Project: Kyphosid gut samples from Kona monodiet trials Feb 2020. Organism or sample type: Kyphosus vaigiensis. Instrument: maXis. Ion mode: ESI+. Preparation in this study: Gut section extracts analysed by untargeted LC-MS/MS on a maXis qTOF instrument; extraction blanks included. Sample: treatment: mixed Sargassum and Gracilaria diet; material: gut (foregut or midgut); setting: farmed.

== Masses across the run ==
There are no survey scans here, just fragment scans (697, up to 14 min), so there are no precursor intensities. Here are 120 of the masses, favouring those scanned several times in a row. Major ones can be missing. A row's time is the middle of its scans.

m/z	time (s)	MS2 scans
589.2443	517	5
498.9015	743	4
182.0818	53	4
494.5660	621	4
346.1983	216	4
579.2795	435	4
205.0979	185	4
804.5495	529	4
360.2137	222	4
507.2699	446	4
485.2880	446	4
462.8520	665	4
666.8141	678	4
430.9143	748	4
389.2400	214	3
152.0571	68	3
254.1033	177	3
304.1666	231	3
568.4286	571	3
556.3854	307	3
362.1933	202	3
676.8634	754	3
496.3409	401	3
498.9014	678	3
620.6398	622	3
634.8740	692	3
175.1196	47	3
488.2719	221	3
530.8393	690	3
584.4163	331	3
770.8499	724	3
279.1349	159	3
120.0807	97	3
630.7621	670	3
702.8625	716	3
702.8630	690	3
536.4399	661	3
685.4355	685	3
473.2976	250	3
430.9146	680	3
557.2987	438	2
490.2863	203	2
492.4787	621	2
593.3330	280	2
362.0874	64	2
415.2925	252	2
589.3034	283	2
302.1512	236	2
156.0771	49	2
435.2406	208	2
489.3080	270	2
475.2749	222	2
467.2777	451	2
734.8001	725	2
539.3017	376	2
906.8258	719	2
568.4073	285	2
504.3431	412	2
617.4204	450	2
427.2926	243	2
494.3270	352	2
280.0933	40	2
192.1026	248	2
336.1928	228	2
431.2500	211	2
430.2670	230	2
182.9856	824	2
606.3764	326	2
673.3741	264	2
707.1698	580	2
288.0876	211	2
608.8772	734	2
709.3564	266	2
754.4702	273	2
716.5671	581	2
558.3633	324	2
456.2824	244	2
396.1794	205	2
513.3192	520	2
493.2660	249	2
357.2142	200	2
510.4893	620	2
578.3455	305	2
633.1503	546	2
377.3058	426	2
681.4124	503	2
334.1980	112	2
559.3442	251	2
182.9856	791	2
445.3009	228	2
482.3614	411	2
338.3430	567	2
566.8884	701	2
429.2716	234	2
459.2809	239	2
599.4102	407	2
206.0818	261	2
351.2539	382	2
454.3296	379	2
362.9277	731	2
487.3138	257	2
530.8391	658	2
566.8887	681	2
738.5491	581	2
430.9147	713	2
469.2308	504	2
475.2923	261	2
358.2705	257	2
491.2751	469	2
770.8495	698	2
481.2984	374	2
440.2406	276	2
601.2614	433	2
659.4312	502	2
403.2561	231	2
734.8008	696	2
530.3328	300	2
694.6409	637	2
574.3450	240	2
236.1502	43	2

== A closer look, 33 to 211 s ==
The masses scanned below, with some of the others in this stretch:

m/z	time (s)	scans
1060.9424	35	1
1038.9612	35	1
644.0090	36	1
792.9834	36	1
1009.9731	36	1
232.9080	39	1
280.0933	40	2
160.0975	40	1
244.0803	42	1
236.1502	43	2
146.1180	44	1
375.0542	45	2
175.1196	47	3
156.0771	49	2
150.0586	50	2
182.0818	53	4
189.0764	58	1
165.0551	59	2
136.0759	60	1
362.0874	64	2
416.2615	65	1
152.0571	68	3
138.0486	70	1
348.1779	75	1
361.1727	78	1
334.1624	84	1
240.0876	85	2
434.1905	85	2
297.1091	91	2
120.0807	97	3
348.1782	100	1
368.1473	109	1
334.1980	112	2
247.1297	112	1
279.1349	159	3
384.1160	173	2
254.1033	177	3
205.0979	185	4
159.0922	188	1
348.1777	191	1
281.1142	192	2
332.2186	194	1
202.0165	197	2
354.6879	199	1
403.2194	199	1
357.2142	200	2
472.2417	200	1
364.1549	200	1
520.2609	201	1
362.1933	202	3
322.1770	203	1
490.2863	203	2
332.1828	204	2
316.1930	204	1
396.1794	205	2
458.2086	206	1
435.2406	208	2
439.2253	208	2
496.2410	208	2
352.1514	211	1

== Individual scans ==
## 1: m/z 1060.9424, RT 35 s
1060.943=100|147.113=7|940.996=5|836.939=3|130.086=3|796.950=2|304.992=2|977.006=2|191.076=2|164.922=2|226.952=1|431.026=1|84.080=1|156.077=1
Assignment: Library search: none. Formula: undetermined. Fragments with one fitting formula: 156.077 C6H10N3O2+, 84.080 C5H10N+.

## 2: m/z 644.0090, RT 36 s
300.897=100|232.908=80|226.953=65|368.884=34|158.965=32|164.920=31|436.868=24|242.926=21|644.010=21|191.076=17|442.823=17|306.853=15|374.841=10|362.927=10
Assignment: Likely inorganic or metal-containing ion. (p = 0.80)

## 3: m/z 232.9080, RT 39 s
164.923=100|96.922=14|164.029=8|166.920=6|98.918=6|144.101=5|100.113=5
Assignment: Likely inorganic or metal-containing ion. (p = 0.65)

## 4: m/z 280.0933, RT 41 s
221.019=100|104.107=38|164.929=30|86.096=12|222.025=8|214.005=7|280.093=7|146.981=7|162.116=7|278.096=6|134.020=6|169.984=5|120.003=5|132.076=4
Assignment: [M+Na]+ of C8H20NO6P; best candidate, uncertain: Glycero-3-phosphocholine, C[N+](C)(C)CCOP(=O)([O-])OCC(O)CO. (p = 0.54). Likely class: Glycerophospholipids. A better scan would help confirm this.
Peak assignments: 86.096 C5H12N+ (loss of C3H8NaO6P) | 104.107 C5H14NO+ (loss of C3H6NaO5P) | 146.981 C2H5NaO4P+ (loss of C6H15NO2) | 221.019 C5H11NaO6P+ (loss of C3H9N) | 280.093 C8H20NNaO6P+ (precursor)
Chance of each structure for C8H20NO6P [M+Na]+: Glycero-3-phosphocholine, C[N+](C)(C)CCOP(=O)([O-])OCC(O)CO, p=54% | beta-glycerylphosphocholine, C[N+](C)(C)CCOP(=O)([O-])OC(CO)CO, p=16% | something else, p=30%

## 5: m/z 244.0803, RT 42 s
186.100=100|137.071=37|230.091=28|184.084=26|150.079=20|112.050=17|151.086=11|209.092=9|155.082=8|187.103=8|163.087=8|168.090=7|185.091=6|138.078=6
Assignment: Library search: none. Formula: undetermined. Fragments with one fitting formula: 137.071 C7H9N2O+, 112.050 C4H6N3O+.

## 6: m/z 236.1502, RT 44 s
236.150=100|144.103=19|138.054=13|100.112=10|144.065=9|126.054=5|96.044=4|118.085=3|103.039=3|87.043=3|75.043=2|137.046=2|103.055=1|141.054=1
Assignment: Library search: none. Formula: undetermined. Fragments with one fitting formula: 103.039 C4H7O3+, 100.112 C6H14N+, 75.043 C3H7O2+.

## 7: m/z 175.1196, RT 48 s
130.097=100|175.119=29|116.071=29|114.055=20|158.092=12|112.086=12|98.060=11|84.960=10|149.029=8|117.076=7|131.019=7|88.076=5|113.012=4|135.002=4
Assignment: [M+H]+ of C6H14N4O2, probably Arginine, NC(N)=NCCCC(N)C(=O)O. (p = 0.86). Likely class: Carboxylic acids and derivatives.
Peak assignments: 88.076 C4H10NO+ (loss of C2H5N3O) | 98.060 C5H8NO+ (loss of CH7N3O) | 112.086 C5H10N3+ (loss of CH5NO2) | 114.055 C5H8NO2+ (loss of CH7N3) | 116.071 C5H10NO2+ (*CCCC(N)C(=O)O) | 130.097 C5H12N3O+ (loss of CH3NO) | 158.092 C6H12N3O2+ (loss of NH3) | 175.119 C6H15N4O2+ (precursor)
Chance of each structure for C6H14N4O2 [M+H]+: Arginine, NC(N)=NCCCC(N)C(=O)O, p=86% | something else, p=14%

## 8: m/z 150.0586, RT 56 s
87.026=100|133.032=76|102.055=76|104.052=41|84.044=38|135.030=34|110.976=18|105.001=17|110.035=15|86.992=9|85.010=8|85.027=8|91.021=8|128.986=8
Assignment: [M+H]+ of C5H11NO2S; best candidate, uncertain: Methionine, CSCCC(N)C(=O)O. (p = 0.62). Likely class: Carboxylic acids and derivatives.
Peak assignments: 84.044 C4H6NO+ | 85.010 C4H5S+ | 85.027 C4H5O2+ | 87.026 C4H7S+ (loss of CH5NO2) | 91.021 C3H7OS+ (loss of C2H5NO) | 102.055 C4H8NO2+ (loss of CH4S) | 104.052 C4H10NS+ (loss of CH2O2) | 105.001 C3H5O2S+ (loss of C2H7N) | 133.032 C5H9O2S+ (loss of NH3)
Chance of each structure for C5H11NO2S [M+H]+: Methionine, CSCCC(N)C(=O)O, p=62% | something else, p=38%

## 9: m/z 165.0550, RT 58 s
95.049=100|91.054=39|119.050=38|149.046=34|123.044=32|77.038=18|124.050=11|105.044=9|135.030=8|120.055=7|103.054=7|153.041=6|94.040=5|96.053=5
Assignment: Tentative composition C9H9O3+. A better scan would help confirm this. (p = 0.77).
Peak assignments: 77.038 C6H5+ (loss of C3H4O3) | 91.054 C7H7+ (loss of C2H2O3) | 95.049 C6H7O+ (loss of C3H2O2) | 103.054 C8H7+ (loss of CH2O3) | 119.050 C8H7O+ (loss of CH2O2) | 123.044 C7H7O2+ (loss of C2H2O)

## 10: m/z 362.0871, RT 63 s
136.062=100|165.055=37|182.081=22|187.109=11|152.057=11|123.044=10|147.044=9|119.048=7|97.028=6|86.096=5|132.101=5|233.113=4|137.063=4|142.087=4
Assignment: Likely formula C11H16N5O7P ([M+H]+, ion C11H17N5O7P+). (p = 0.80).
Peak assignments: 86.096 C5H12N+ | 97.028 C5H5O2+ | 132.101 C6H14NO2+ | 152.057 C5H6N5O+ | 182.081 C9H12NO3+ (loss of C2H5N4O4P)
Chance of each structure for C11H16N5O7P [M+H]+: COP(=O)(O)OCC1OC(n2cnc3c(N)ncnc32)C(O)C1O, p=29% | 2'-O-methyladenosine 5'-monophosphate, COC1C(O)C(COP(=O)(O)O)OC1n1cnc2c(N)ncnc21, p=8% | something else, p=63%

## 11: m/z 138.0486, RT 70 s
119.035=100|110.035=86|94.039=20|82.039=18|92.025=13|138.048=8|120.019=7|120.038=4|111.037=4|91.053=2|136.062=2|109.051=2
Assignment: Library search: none. Formula: undetermined.

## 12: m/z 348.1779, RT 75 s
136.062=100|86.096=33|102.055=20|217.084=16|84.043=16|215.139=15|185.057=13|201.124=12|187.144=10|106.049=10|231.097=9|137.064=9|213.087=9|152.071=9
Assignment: Tentative composition C14H26N3O7+. This spectrum alone may not be enough to confirm it. (p = 0.55).
Peak assignments: 86.096 C5H12N+ | 102.055 C4H8NO2+ | 106.049 C3H8NO3+ | 136.062 C7H8N2O+• | 152.071 C8H10NO2+ (loss of C6H16N2O5) | 187.144 C9H19N2O2+ (loss of C5H7NO5) | 201.124 C9H17N2O3+ (loss of C5H9NO4) | 213.087 C9H13N2O4+ (loss of C5H13NO3) | 215.139 C10H19N2O3+ (loss of C4H7NO4) | 217.084 C11H11N3O2+• | 231.097 C9H15N2O5+ (loss of C5H11NO2)
Chance of each structure for C14H25N3O7 [M+H]+: Thr-Glu-Val, CC(C)C(NC(=O)C(CCC(=O)O)NC(=O)C(N)C(C)O)C(=O)O, p=17% | something else, p=83%

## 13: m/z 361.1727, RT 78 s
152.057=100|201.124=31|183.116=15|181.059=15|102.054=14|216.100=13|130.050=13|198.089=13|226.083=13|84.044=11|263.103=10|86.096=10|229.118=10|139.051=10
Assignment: Likely formula C14H24N4O7 ([M+H]+, ion C14H25N4O7+). A better scan would help confirm this. (p = 0.82).
Peak assignments: 84.044 C4H6NO+ | 86.096 C5H12N+ | 102.054 C4H8NO2+ | 130.050 C5H8NO3+ | 139.051 C6H7N2O2+ | 152.057 C7H8N2O2+• | 198.089 C10H14O4+• | 201.124 C9H17N2O3+ (loss of C5H8N2O4) | 226.083 C9H12N3O4+ (loss of C5H13NO3) | 229.118 C10H17N2O4+ (loss of C4H8N2O3) | 263.103 C13H15N2O4+

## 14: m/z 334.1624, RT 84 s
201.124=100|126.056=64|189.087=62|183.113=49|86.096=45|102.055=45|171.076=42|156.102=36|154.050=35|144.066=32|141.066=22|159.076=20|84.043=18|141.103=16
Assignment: Likely formula C13H23N3O7 ([M+H]+, ion C13H24N3O7+). (p = 0.89).
Peak assignments: 86.096 C5H12N+ | 102.055 C4H8NO2+ | 141.066 C6H9N2O2+ (loss of C7H15NO5) | 141.103 C7H13N2O+ (loss of C6H11NO6) | 144.066 C6H10NO3+ (loss of C7H14N2O4) | 154.050 C7H8NO3+ (loss of C6H16N2O4) | 156.102 C8H14NO2+ (loss of C5H10N2O5) | 159.076 C6H11N2O3+ (loss of C7H13NO4) | 171.076 C7H11N2O3+ (loss of C6H13NO4) | 183.113 C9H15N2O2+ (loss of C4H9NO5) | 189.087 C7H13N2O4+ (loss of C6H11NO3) | 201.124 C9H17N2O3+ (loss of C4H7NO4)

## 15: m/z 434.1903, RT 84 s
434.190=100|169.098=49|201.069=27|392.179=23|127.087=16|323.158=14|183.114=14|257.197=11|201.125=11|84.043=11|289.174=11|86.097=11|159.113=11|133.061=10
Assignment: Likely formula C17H31N5O4S2 ([M+H]+, ion C17H32N5O4S2+). A better scan would help confirm this. (p = 0.81).
Peak assignments: 86.097 C5H12N+ | 127.087 C6H11N2O+ | 133.061 C4H9N2O3+ | 159.113 C7H15N2O2+ | 169.098 C8H13N2O2+ | 183.114 C9H15N2O2+ | 201.125 C12H15N3+• | 257.197 C12H25N4O2+ (loss of C5H7NO2S2) | 392.179 C15H30N5O3S2+ (loss of C2H2O) | 434.190 C17H32N5O4S2+ (precursor)

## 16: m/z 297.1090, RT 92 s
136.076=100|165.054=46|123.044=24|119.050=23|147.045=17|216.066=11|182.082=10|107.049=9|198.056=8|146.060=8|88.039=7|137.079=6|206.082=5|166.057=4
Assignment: [M+H]+ of C13H16N2O6; probably Aspartyltyrosine, NC(CC(=O)O)C(=O)NC(Cc1ccc(O)cc1)C(=O)O or a near isomer. (p = 0.70). Likely class: Carboxylic acids and derivatives.
Peak assignments: 88.039 C3H6NO2+ | 107.049 C7H7O+ (loss of C6H10N2O5) | 119.050 C8H7O+ (loss of C5H10N2O5) | 123.044 C7H7O2+ (loss of C6H10N2O4) | 136.076 C8H10NO+ (loss of C5H7NO5) | 146.060 C9H8NO+ (loss of C4H9NO5) | 147.045 C9H7O2+ (loss of C4H10N2O4) | 165.054 C9H9O3+ (loss of C4H8N2O3) | 182.082 C9H12NO3+ (loss of C4H5NO3) | 206.082 C11H12NO3+ (loss of C2H5NO3)

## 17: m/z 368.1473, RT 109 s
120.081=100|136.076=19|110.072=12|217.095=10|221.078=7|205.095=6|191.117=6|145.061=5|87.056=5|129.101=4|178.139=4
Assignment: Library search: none. Formula: undetermined. Fragments with one fitting formula: 136.076 C8H10NO+, 120.081 C8H10N+.

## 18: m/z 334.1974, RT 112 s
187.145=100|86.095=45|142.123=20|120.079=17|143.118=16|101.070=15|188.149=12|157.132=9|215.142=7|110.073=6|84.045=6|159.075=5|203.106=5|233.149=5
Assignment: Ion formula C14H28N3O6+; adduct and structure open. A better scan would help confirm this.

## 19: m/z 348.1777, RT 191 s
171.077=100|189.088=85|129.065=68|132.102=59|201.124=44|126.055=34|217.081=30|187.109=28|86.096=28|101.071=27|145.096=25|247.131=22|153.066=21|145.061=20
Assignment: Likely formula C14H25N3O7 ([M+H]+, ion C14H26N3O7+). (p = 0.97).
Peak assignments: 86.096 C5H12N+ | 101.071 C4H9N2O+ | 126.055 C6H8NO2+ | 129.065 C5H9N2O2+ | 132.102 C6H14NO2+ | 145.061 C5H9N2O3+ | 145.096 C6H13N2O2+ | 153.066 C7H9N2O2+ (loss of C7H17NO5) | 189.088 C7H13N2O4+ (loss of C7H13NO3) | 201.124 C9H17N2O3+ (loss of C5H9NO4) | 217.081 C8H13N2O5+ (loss of C6H13NO2) | 247.131 C13H17N3O2+•

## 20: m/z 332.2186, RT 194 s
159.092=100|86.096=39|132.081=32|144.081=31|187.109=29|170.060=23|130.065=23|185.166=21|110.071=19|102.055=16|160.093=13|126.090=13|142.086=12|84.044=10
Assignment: Tentative composition C15H30N3O5+. A better scan would help confirm this. (p = 0.79).
Peak assignments: 84.044 C4H6NO+ | 86.096 C5H12N+ | 102.055 C4H8NO2+ | 110.071 C5H8N3+ | 130.065 C9H8N+ | 132.081 C9H10N+ | 142.086 C7H12NO2+ (loss of C8H18N2O3) | 144.081 C10H10N+ | 159.092 C10H11N2+ | 170.060 C11H8NO+
Chance of each structure for C15H29N3O5 [M+H]+: Leu-Ile-Ser, CCC(C)C(NC(=O)C(N)CC(C)C)C(=O)NC(CO)C(=O)O, p=7% | Leu-Val-Thr, CC(C)CC(N)C(=O)NC(C(=O)NC(C(=O)O)C(C)O)C(C)C, p=5% | Ile-Leu-Ser, CCC(C)C(N)C(=O)NC(CC(C)C)C(=O)NC(CO)C(=O)O, p=4% | Val-Leu-Thr, CC(C)CC(NC(=O)C(N)C(C)C)C(=O)NC(C(=O)O)C(C)O, p=3% | something else, p=81%

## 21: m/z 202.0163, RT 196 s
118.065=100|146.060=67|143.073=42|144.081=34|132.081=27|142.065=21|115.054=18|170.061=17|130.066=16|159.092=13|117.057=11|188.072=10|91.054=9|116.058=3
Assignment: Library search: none. Formula: undetermined.

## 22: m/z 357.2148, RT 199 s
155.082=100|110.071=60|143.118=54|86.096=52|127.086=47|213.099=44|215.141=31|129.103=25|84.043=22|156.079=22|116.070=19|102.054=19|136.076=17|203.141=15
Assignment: Tentative composition C16H29N4O5+. (p = 0.67).
Peak assignments: 86.096 C5H12N+ | 102.054 C4H8NO2+ | 110.071 C5H8N3+ | 116.070 C5H10NO2+ | 127.086 C6H11N2O+ | 136.076 C8H10NO+ | 143.118 C7H15N2O+ | 155.082 C7H11N2O2+ | 203.141 C12H17N3+• | 215.141 C13H17N3+•
Chance of each structure for C16H28N4O5 [M+H]+: CC(C)CC(NC(=O)CNC(=O)C1CCCN1)C(=O)NC(C)C(=O)O (in silico), p=6% | CCC(C)C(NC(=O)CNC(=O)C1CCCN1)C(=O)NC(C)C(=O)O (in silico), p=4% | something else, p=90%

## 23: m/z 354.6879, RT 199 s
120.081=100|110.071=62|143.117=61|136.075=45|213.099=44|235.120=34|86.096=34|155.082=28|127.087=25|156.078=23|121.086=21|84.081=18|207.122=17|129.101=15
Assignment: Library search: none. Formula: undetermined. Fragments with one fitting formula: 127.087 C6H11N2O+, 120.081 C8H10N+, 110.071 C5H8N3+, 86.096 C5H12N+, 84.081 C5H10N+.

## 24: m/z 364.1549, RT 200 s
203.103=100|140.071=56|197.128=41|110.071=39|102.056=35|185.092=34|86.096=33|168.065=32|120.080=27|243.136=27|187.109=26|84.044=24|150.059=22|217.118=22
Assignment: Likely formula C14H25N3O6S ([M+H]+, ion C14H26N3O6S+). (p = 0.91).
Peak assignments: 84.044 C4H6NO+ | 86.096 C5H12N+ | 102.056 C4H8NO2+ | 110.071 C5H8N3+ | 120.080 C8H10N+ | 140.071 C7H10NO2+ | 168.065 C8H10NO3+ (loss of C6H16N2O3S) | 185.092 C8H13N2O3+ (loss of C6H13NO3S) | 187.109 C11H13N3+• | 197.128 C10H17N2O2+ (loss of C4H9NO4S) | 203.103 C8H15N2O4+ (loss of C6H11NO2S) | 217.118 C9H17N2O4+ (loss of C5H9NO2S)
Chance of each structure for C14H25N3O6S [M+H]+: Glu-Ile-Cys, CCC(C)C(NC(=O)C(N)CCC(=O)O)C(=O)NC(CS)C(=O)O, p=6% | Glu-Leu-Cys, CC(C)CC(NC(=O)C(N)CCC(=O)O)C(=O)NC(CS)C(=O)O, p=4% | something else, p=90%

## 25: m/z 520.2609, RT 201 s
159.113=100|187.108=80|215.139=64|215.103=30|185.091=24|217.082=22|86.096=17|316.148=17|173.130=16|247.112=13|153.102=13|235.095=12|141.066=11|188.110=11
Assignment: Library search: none. Formula: undetermined. Fragments with one fitting formula: 159.113 C7H15N2O2+, 141.066 C6H9N2O2+, 86.096 C5H12N+.

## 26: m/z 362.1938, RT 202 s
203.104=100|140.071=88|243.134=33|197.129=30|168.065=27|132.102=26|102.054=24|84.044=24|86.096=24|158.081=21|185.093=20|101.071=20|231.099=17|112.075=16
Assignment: Likely formula C15H27N3O7 ([M+H]+, ion C15H28N3O7+). (p = 0.94).
Peak assignments: 84.044 C4H6NO+ | 86.096 C5H12N+ | 101.071 C4H9N2O+ | 102.054 C4H8NO2+ | 112.075 C6H10NO+ | 132.102 C6H14NO2+ | 140.071 C7H10NO2+ | 158.081 C7H12NO3+ | 168.065 C8H10NO3+ (loss of C7H18N2O4) | 185.093 C8H13N2O3+ (loss of C7H15NO4) | 197.129 C10H17N2O2+ (loss of C5H11NO5) | 243.134 C11H19N2O4+ (loss of C4H9NO3)
Chance of each structure for C15H27N3O7 [M+H]+: Thr-Glu-Leu, CC(C)CC(NC(=O)C(CCC(=O)O)NC(=O)C(N)C(C)O)C(=O)O, p=16% | Thr-Glu-Ile, CCC(C)C(NC(=O)C(CCC(=O)O)NC(=O)C(N)C(C)O)C(=O)O, p=14% | something else, p=70%

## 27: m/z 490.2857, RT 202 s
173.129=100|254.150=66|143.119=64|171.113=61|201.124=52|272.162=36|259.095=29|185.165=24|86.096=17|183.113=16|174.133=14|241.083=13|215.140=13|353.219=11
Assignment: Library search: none. Formula: undetermined. Fragments with one fitting formula: 143.119 C7H15N2O+, 86.096 C5H12N+.

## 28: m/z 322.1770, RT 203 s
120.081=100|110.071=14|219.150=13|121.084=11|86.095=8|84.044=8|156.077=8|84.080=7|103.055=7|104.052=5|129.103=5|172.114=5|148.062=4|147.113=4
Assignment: Likely formula C16H23N3O4 ([M+H]+, ion C16H24N3O4+). (p = 0.92).
Peak assignments: 84.044 C4H6NO+ | 84.080 C5H10N+ | 103.055 C8H7+ | 110.071 C5H8N3+ | 120.081 C8H10N+ | 129.103 C6H13N2O+ (loss of C10H11NO3) | 147.113 C6H15N2O2+ (loss of C10H9NO2) | 156.077 C6H10N3O2+ (loss of C10H14O2) | 219.150 C13H19N2O+ (loss of C3H5NO3)
Chance of each structure for C16H23N3O4 [M+H]+: Gly-Phe-Val, CC(C)C(NC(=O)C(Cc1ccccc1)NC(=O)CN)C(=O)O, p=10% | something else, p=90%

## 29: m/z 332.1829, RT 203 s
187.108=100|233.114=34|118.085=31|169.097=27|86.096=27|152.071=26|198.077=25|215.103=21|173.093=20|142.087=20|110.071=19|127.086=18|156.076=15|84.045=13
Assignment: Likely formula C14H25N3O6 ([M+H]+, ion C14H26N3O6+). (p = 0.99).
Peak assignments: 84.045 C4H6NO+ | 86.096 C5H12N+ | 110.071 C5H8N3+ | 118.085 C5H12NO2+ | 127.086 C6H11N2O+ | 142.087 C7H12NO2+ (loss of C7H14N2O4) | 152.071 C8H10NO2+ (loss of C6H16N2O4) | 156.076 C6H10N3O2+ (loss of C8H16O4) | 169.097 C8H13N2O2+ (loss of C6H13NO4) | 187.108 C8H15N2O3+ (loss of C6H11NO3) | 215.103 C9H15N2O4+ (loss of C5H11NO2) | 233.114 C12H15N3O2+•
Chance of each structure for C14H25N3O6 [M+H]+: Asp-Val-Val, CC(C)C(NC(=O)C(NC(=O)C(N)CC(=O)O)C(C)C)C(=O)O, p=11% | something else, p=89%

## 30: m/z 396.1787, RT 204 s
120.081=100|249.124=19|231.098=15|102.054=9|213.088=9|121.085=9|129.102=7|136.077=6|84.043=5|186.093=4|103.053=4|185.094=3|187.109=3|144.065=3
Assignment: [M+H]+ of C18H25N3O7; a weak lead is Phe-Glu-Thr, CC(O)C(NC(=O)C(CCC(=O)O)NC(=O)C(N)Cc1ccccc1)C(=O)O or something close to it. (p = 0.52).
Peak assignments: 84.043 C4H6NO+ | 102.054 C4H8NO2+ | 120.081 C8H10N+ | 129.102 C6H13N2O+ | 231.098 C9H15N2O5+ (loss of C9H11NO2) | 249.124 C13H17N2O3+ (loss of C5H9NO4)
Chance of each structure for C18H25N3O7 [M+H]+: Phe-Glu-Thr, CC(O)C(NC(=O)C(CCC(=O)O)NC(=O)C(N)Cc1ccccc1)C(=O)O, p=40% | Glu-Phe-Thr, CC(O)C(NC(=O)C(Cc1ccccc1)NC(=O)C(N)CCC(=O)O)C(=O)O, p=20% | something else, p=40%

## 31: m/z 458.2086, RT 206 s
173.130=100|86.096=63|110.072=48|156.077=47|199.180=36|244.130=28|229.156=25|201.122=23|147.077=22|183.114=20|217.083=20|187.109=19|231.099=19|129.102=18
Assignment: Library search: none. Formula: undetermined. Fragments with one fitting formula: 129.102 C6H13N2O+, 86.096 C5H12N+.

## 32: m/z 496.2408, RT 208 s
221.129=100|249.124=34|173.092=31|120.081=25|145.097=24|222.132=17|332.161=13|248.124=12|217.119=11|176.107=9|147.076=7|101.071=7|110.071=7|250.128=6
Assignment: Tentative composition C22H34N5O8+. This spectrum alone may not be enough to confirm it. (p = 0.72).
Peak assignments: 101.071 C4H9N2O+ | 110.071 C5H8N3+ | 120.081 C8H10N+ | 145.097 C6H13N2O2+ | 147.076 C5H11N2O3+ | 173.092 C7H13N2O3+ | 176.107 C11H14NO+ | 217.119 C9H17N2O4+ | 221.129 C12H17N2O2+ | 248.124 C9H18N3O5+ | 249.124 C13H17N2O3+ | 332.161 C17H22N3O4+ (loss of C5H12N2O4)
Chance of each structure for C22H33N5O8 [M+H]+: CC(C)CC(NC(=O)C(Cc1ccc(O)cc1)NC(=O)C(CC(N)=O)NC(=O)C(N)CO)C(=O)O (in silico), p=6% | CCC(C)C(NC(=O)C(Cc1ccc(O)cc1)NC(=O)C(CC(N)=O)NC(=O)C(N)CO)C(=O)O (in silico), p=4% | something else, p=90%

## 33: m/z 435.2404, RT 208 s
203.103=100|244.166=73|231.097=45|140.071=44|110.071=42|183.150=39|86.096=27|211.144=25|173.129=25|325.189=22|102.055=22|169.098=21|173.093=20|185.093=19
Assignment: Probably not a sample metabolite as such: magnesium adduct ion, MgC15H38N3O8Na+. (p = 0.59)

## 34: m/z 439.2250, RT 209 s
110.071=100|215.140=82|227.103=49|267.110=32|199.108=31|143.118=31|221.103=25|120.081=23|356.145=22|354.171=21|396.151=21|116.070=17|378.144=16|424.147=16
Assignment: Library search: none. Formula: undetermined. Fragments with one fitting formula: 143.118 C7H15N2O+, 120.081 C8H10N+, 116.070 C5H10NO2+, 110.071 C5H8N3+.

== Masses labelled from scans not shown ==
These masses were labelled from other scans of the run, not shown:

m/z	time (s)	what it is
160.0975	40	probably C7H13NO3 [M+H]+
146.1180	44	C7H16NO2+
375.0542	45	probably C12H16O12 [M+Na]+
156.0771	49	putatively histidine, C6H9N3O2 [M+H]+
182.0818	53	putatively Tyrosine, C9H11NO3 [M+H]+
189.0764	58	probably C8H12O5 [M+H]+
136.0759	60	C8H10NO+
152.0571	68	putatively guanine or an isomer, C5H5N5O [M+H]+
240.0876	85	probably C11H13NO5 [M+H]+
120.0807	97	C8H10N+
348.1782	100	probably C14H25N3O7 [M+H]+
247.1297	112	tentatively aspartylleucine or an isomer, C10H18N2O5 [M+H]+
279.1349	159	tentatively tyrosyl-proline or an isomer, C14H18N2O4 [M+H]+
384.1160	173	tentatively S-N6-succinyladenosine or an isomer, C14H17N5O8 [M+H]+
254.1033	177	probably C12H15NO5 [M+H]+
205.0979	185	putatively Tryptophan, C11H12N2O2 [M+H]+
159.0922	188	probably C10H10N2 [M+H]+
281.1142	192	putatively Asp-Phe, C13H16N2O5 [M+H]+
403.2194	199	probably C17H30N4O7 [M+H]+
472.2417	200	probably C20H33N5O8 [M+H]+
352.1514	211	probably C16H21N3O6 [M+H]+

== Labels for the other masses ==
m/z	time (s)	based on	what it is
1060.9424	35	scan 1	no label
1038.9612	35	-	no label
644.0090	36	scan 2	probably an inorganic or metal-containing ion
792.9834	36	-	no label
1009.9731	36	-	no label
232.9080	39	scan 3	probably an inorganic or metal-containing ion
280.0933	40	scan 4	tentatively Glycero-3-phosphocholine, C8H20NO6P [M+Na]+
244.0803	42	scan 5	no label
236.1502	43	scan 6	no label
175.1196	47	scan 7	likely Arginine, C6H14N4O2 [M+H]+
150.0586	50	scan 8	tentatively Methionine, C5H11NO2S [M+H]+
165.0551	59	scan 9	tentatively C9H9O3+
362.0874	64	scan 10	probably C11H16N5O7P [M+H]+
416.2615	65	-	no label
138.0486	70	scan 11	no label
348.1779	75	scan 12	tentatively C14H26N3O7+
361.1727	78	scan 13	probably C14H24N4O7 [M+H]+
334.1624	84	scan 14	probably C13H23N3O7 [M+H]+
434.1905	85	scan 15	probably C17H31N5O4S2 [M+H]+
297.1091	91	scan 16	likely Aspartyltyrosine or an isomer, C13H16N2O6 [M+H]+
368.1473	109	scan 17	no label
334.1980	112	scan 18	probably C14H28N3O6+
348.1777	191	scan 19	probably C14H25N3O7 [M+H]+
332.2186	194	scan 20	tentatively C15H30N3O5+
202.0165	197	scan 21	no label
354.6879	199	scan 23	no label
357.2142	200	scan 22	tentatively C16H29N4O5+
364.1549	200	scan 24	probably C14H25N3O6S [M+H]+
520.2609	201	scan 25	no label
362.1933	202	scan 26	probably C15H27N3O7 [M+H]+
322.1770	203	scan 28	probably C16H23N3O4 [M+H]+
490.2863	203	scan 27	no label
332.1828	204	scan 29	probably C14H25N3O6 [M+H]+
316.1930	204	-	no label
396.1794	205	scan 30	tentatively Phe-Glu-Thr or an isomer, C18H25N3O7 [M+H]+
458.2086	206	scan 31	no label
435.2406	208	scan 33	probably a magnesium adduct ion
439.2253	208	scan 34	no label
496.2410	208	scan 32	tentatively C22H34N5O8+